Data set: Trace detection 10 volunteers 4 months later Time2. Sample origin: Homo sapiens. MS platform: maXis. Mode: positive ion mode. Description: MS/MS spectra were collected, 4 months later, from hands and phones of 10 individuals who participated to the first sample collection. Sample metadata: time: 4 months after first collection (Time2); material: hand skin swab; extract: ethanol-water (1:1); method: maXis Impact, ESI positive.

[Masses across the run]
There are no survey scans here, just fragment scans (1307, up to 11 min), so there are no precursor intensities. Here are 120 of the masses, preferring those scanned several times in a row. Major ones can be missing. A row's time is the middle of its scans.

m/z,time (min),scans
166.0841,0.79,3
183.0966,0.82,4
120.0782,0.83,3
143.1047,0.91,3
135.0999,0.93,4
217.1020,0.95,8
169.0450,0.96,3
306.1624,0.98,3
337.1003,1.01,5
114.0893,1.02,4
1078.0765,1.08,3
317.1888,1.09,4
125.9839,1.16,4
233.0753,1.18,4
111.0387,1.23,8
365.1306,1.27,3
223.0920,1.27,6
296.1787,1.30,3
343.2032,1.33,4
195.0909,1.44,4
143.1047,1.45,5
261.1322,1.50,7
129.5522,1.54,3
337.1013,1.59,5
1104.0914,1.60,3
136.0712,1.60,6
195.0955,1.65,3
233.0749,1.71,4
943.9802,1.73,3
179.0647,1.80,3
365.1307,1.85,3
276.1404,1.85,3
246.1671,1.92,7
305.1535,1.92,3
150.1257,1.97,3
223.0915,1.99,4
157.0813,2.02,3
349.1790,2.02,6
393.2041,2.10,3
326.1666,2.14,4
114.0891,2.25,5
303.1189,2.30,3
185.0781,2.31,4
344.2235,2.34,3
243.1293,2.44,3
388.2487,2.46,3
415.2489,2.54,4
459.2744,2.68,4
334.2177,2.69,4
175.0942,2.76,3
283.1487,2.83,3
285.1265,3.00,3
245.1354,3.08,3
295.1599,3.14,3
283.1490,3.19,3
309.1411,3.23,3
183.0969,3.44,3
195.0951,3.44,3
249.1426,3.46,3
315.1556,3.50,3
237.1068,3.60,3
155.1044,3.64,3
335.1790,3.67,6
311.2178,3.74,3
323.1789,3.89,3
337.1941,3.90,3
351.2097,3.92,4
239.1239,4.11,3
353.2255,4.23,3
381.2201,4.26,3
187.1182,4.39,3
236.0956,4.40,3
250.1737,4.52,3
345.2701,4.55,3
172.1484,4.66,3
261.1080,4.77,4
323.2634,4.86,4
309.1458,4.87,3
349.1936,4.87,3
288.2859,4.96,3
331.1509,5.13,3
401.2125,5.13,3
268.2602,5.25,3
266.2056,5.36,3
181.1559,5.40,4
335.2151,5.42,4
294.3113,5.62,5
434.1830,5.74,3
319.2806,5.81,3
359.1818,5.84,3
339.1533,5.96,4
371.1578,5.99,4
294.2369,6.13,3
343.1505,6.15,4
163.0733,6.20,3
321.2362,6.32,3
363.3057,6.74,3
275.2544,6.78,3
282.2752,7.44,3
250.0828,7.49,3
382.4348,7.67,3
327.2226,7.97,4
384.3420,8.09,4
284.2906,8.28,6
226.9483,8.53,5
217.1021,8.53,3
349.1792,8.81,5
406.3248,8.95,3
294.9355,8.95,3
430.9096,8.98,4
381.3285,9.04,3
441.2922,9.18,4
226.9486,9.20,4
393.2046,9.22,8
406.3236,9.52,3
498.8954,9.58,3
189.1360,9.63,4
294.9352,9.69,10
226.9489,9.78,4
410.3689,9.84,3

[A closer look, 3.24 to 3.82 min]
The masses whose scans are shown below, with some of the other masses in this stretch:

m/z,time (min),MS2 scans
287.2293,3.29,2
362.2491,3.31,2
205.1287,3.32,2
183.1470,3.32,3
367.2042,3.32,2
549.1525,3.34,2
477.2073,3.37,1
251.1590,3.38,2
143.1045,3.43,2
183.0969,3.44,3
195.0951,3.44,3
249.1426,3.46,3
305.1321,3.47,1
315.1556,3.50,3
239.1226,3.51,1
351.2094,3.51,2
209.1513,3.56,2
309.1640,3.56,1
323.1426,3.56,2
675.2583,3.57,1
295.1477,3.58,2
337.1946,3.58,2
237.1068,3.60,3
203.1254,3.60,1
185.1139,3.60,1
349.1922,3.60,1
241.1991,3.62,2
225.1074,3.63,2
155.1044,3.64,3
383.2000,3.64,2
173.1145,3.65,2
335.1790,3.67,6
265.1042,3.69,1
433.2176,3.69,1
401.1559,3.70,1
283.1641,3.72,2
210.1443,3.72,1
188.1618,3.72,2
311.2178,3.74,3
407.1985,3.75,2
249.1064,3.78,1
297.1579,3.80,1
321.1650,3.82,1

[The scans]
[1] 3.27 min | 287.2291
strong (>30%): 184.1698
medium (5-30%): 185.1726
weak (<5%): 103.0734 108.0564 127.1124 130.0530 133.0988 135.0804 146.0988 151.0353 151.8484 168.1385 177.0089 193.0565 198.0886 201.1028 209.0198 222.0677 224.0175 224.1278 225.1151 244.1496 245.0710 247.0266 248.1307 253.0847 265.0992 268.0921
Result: [M+H]+ of C15H30N2O3, probably carboxymethyl-dimethyl-[3-(octanoylamino)propyl]azanium, CCCCCCCC(=O)NCCC[N+](C)(C)CC(=O)[O-]. This scan alone may not settle the call. Estimated probability 0.75.
Chance of each structure for C15H30N2O3 [M+H]+:
- carboxymethyl-dimethyl-[3-(octanoylamino)propyl]azanium, CCCCCCCC(=O)NCCC[N+](C)(C)CC(=O)[O-] 0.75
- something else 0.25
Fragment ions:
- 184.1698: C11H22NO+ (piece *CCCNC(=O)CCCCCCC)

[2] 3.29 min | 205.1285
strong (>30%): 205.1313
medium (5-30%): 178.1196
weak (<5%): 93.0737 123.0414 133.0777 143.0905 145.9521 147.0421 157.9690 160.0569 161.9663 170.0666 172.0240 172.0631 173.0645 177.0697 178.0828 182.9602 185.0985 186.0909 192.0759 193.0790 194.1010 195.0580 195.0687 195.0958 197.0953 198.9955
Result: Tentative composition C10H18N2NaO+. Another ion of the same compound would help confirm this.

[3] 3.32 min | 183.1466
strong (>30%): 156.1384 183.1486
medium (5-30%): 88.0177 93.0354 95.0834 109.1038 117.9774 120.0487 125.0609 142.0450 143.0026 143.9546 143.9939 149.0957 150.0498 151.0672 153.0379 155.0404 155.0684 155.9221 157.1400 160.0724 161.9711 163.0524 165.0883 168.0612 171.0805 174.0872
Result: Ion C10H19N2O+, likely [M+H]+ of C10H18N2O; structure open. This scan alone may not settle the call. Estimated probability 0.75.
Fragment ions:
- 156.1384: C9H18NO+
- 183.1486: precursor

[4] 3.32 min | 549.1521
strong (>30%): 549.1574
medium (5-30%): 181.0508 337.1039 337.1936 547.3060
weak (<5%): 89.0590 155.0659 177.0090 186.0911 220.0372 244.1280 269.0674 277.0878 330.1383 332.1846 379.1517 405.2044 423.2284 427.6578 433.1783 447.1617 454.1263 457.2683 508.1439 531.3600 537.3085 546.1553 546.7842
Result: Tentative composition C24H30NaO13+. Another ion of the same compound would help confirm this.

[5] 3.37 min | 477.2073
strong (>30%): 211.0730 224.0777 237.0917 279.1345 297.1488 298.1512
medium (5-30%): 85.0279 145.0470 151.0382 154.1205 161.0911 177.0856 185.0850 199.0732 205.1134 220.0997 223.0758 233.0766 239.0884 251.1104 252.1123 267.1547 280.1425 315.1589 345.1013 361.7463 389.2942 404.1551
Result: Ion C25H33O9+, likely [M+H]+ of C25H32O9; structure open. This scan alone may not settle the call. Estimated probability 0.73.
Fragment ions:
- 85.0279: C4H5O2+
- 151.0382: C8H7O3+
- 199.0732: C13H11O2+
- 211.0730: C14H11O2+
- 223.0758: C15H11O2+
- 237.0917: C16H13O2+
- 239.0884: C12H15O5+
- 251.1104: C10H19O7+
- 279.1345: C19H19O2+
- 297.1488: C19H21O3+
- 315.1589: C19H23O4+

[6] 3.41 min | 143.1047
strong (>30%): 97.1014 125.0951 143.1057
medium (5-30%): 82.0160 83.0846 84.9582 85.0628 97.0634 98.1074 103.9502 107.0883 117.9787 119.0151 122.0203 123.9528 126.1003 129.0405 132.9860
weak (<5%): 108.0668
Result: Tentative composition C8H15O2+. This scan alone may not settle the call. Estimated probability 0.73.
Chance of each structure for C8H14O2 [M+H]+:
- CCCC1CCCC(=O)O1 0.24
- gamma-Octanolactone, CCCCC1CCC(=O)O1 0.08
- something else 0.68
Fragment ions:
- 83.0846: C6H11+
- 85.0628: C5H9O+
- 97.0634: C6H9O+
- 97.1014: C7H13+
- 125.0951: C8H13O+
- 143.1057: precursor

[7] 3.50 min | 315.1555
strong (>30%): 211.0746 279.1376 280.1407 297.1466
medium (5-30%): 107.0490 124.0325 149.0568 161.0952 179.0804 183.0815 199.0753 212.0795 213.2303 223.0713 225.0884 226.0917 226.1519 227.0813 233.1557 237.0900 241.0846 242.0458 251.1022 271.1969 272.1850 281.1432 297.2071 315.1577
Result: Tentative composition C19H23O4+. This scan alone may not settle the call. Estimated probability 0.82.
Fragment ions:
- 107.0490: C7H7O+
- 161.0952: C11H13O+
- 183.0815: C13H11O+
- 199.0753: C13H11O2+
- 211.0746: C14H11O2+
- 225.0884: C15H13O2+
- 233.1557: C15H21O2+
- 237.0900: C16H13O2+
- 241.0846: C15H13O3+
- 279.1376: C19H19O2+
- 297.1466: C19H21O3+
- 315.1577: precursor

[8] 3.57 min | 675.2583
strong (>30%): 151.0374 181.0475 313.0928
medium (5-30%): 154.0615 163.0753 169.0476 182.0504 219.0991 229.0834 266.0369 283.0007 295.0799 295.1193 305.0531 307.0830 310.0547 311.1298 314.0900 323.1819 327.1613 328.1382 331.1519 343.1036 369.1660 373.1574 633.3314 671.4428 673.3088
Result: Tentatively COc1cc(CC(CO)C(CO)Cc2ccc(OC3OC(COC(=O)c4ccc(O)c(OC)c4)C(O)C(O)C3O)c(OC)c2)ccc1O or a related isomer (C34H42O14, [M+H]+). Estimated probability 0.52. Class: Lignan glycosides. This scan alone may not settle the call.
Chance of each structure for C34H42O14 [M+H]+:
- COc1cc(CC(CO)C(CO)Cc2ccc(OC3OC(COC(=O)c4ccc(O)c(OC)c4)C(O)C(O)C3O)c(OC)c2)ccc1O 0.36
- something else 0.64
Fragment ions:
- 151.0374: C8H7O3+
- 163.0753: C10H11O2+
- 169.0476: C8H9O4+
- 181.0475: C9H9O4+
- 219.0991: C13H15O3+
- 229.0834: C14H13O3+
- 295.0799: C14H15O7+
- 295.1193: C15H19O6+
- 305.0531: C11H13O10+
- 313.0928: C14H17O8+
- 331.1519: C19H23O5+
- 343.1036: C15H19O9+

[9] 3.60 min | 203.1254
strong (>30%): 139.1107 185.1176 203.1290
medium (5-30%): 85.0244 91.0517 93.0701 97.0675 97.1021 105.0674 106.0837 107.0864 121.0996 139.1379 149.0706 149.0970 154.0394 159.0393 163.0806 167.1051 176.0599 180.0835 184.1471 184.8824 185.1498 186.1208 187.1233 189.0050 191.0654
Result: Ion C10H19O4+, likely [M+H]+ of C10H18O4; structure open. This scan alone may not settle the call. Estimated probability 0.89.
Chance of each structure for C10H18O4 [M+H]+:
- Sebacic acid, O=C(O)CCCCCCCCC(=O)O 0.45
- something else 0.55
Fragment ions:
- 93.0701: C7H9+
- 97.1021: C7H13+
- 107.0864: C8H11+
- 121.0996: C9H13+
- 139.1107: C9H15O+
- 149.0970: C10H13O+
- 167.1051: C10H15O2+
- 185.1176: C10H17O3+
- 203.1290: precursor

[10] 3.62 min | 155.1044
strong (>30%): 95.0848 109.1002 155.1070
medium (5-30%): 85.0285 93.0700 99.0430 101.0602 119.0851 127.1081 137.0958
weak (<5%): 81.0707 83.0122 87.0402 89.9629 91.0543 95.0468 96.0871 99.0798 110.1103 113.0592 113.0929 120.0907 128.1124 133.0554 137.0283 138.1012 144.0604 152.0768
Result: Ion C9H15O2+, likely [M+H]+ of C9H14O2; structure open. Estimated probability 0.89.
Chance of each structure for C9H14O2 [M+H]+:
- 5-pent-1-enyloxolan-2-one, CCCC=CC1CCC(=O)O1 0.14
- 5-(3-methylbut-1-enyl)oxolan-2-one, CC(C)C=CC1CCC(=O)O1 0.04
- something else 0.82
Fragment ions:
- 81.0707: C6H9+
- 83.0122: C4H3O2+
- 85.0285: C4H5O2+
- 91.0543: C7H7+
- 93.0700: C7H9+
- 95.0848: C7H11+
- 99.0430: C5H7O2+
- 99.0798: C6H11O+
- 101.0602: C5H9O2+
- 109.1002: C8H13+
- 113.0592: C6H9O2+
- 119.0851: C9H11+
- 137.0958: C9H13O+
- 155.1070: precursor

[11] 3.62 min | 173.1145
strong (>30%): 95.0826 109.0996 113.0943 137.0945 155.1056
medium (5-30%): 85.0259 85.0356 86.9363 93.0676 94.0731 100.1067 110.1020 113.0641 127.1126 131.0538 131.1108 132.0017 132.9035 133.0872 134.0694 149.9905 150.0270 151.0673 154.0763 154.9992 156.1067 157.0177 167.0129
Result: Tentative composition C9H17O3+. This scan alone may not settle the call. Some main peaks are unassigned, so the spectrum may be mixed.

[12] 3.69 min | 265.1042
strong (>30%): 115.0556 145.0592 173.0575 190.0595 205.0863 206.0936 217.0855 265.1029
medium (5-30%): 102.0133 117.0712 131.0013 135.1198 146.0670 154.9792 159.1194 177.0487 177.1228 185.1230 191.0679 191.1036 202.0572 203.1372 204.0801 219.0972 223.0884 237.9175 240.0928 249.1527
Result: The ion is C14H17O5+. This scan alone may not settle the call. Some main peaks are unassigned, so the spectrum may be mixed.

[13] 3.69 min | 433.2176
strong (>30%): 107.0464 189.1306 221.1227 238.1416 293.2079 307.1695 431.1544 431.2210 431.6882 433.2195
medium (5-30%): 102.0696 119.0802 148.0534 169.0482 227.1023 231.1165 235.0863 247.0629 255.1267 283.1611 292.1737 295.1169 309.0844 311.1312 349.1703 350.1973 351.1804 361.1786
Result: The ion is C24H33O7+. This scan alone may not settle the call. Some main peaks are unassigned, so the spectrum may be mixed.

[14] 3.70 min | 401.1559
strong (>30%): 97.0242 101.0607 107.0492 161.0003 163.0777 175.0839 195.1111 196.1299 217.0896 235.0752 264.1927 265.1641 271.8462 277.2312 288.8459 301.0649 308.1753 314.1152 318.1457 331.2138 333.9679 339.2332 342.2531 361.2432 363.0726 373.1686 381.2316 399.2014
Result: Tentative composition C22H25O7+. This scan alone may not settle the call. Some main peaks are unassigned, so the spectrum may be mixed.

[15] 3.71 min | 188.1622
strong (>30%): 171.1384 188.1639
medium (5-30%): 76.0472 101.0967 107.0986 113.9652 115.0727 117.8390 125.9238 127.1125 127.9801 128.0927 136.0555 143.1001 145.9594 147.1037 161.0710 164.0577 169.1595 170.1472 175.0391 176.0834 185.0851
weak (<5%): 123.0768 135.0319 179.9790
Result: Tentative composition C10H22NO2+. This scan alone may not settle the call.

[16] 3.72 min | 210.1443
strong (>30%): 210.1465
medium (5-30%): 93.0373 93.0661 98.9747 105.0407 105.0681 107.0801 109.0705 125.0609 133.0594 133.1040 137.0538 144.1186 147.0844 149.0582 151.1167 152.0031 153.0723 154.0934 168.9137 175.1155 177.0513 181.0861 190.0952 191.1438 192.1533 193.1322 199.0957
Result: Tentative composition C10H21NNaO2+. Another ion of the same compound would help confirm this. Some main peaks are unassigned, so the spectrum may be mixed.

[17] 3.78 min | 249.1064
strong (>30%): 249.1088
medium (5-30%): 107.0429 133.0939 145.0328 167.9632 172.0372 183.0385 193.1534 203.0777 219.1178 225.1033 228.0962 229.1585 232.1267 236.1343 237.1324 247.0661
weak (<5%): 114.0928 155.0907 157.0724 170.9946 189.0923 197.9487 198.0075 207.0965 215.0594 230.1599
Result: Tentative composition C12H18NaO4+. Another ion of the same compound would help confirm this.

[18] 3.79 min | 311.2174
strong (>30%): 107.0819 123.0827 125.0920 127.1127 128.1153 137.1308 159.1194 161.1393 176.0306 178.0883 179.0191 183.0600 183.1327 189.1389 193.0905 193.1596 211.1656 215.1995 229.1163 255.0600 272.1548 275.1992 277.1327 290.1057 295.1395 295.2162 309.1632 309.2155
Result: Tentative composition C18H31O4+. This scan alone may not settle the call. Some main peaks are unassigned, so the spectrum may be mixed.

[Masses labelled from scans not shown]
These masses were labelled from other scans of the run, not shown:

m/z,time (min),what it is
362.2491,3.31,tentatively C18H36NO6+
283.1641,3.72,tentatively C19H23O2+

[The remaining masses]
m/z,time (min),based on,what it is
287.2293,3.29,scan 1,"likely carboxymethyl-dimethyl-[3-(octanoylamino)propyl]azanium, C15H30N2O3 [M+H]+, usually a lab contaminant"
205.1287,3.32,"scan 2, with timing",probably [M+Na]+ of the molecule that gives 183.1470 (C10H18N2O)
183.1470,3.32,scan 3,probably C10H18N2O [M+H]+
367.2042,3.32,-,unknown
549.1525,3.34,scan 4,tentatively C24H30NaO13+
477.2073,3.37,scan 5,probably C25H32O9 [M+H]+
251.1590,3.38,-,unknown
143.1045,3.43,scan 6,tentatively C8H15O2+
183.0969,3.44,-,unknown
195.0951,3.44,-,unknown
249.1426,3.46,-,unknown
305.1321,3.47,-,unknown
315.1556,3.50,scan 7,tentatively C19H23O4+
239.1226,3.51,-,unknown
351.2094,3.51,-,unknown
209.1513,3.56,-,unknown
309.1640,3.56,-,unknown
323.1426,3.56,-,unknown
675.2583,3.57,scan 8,"tentatively COc1cc(CC(CO)C(CO)Cc2ccc(OC3OC(COC(=O)c4ccc(O)c(OC)c4)C(O)C(O)C3O)c(OC)c2)ccc1O or an isomer, C34H42O14 [M+H]+"
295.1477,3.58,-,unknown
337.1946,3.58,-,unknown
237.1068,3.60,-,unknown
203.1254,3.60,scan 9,probably C10H18O4 [M+H]+
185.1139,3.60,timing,probably [M+H-H2O]+ of the molecule that gives 203.1254 (C10H18O4)
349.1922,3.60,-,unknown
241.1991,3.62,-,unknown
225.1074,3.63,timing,probably [M+Na]+ of the molecule that gives 203.1254 (C10H18O4)
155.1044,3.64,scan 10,probably C9H14O2 [M+H]+
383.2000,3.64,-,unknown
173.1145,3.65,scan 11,tentatively C9H17O3+ (the spectrum may be mixed)
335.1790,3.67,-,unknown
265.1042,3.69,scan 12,probably C14H17O5+ (the spectrum may be mixed)
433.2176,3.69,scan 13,probably C24H33O7+ (the spectrum may be mixed)
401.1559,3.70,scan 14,tentatively C22H25O7+ (the spectrum may be mixed)
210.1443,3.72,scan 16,tentatively C10H21NNaO2+ (the spectrum may be mixed)
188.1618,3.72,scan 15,tentatively C10H22NO2+
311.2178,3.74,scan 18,tentatively C18H31O4+ (the spectrum may be mixed)
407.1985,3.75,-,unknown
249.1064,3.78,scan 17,tentatively C12H18NaO4+
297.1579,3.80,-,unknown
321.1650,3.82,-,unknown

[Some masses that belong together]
- At 3.32 min, 2 masses probably come from one molecule, C10H18N2O: 183.1470 [M+H]+ and 205.1287 [M+Na]+.
- At 3.60 min, 3 masses probably come from one molecule, C10H18O4: 203.1254 [M+H]+, 225.1074 [M+Na]+ and 185.1139 [M+H-H2O]+.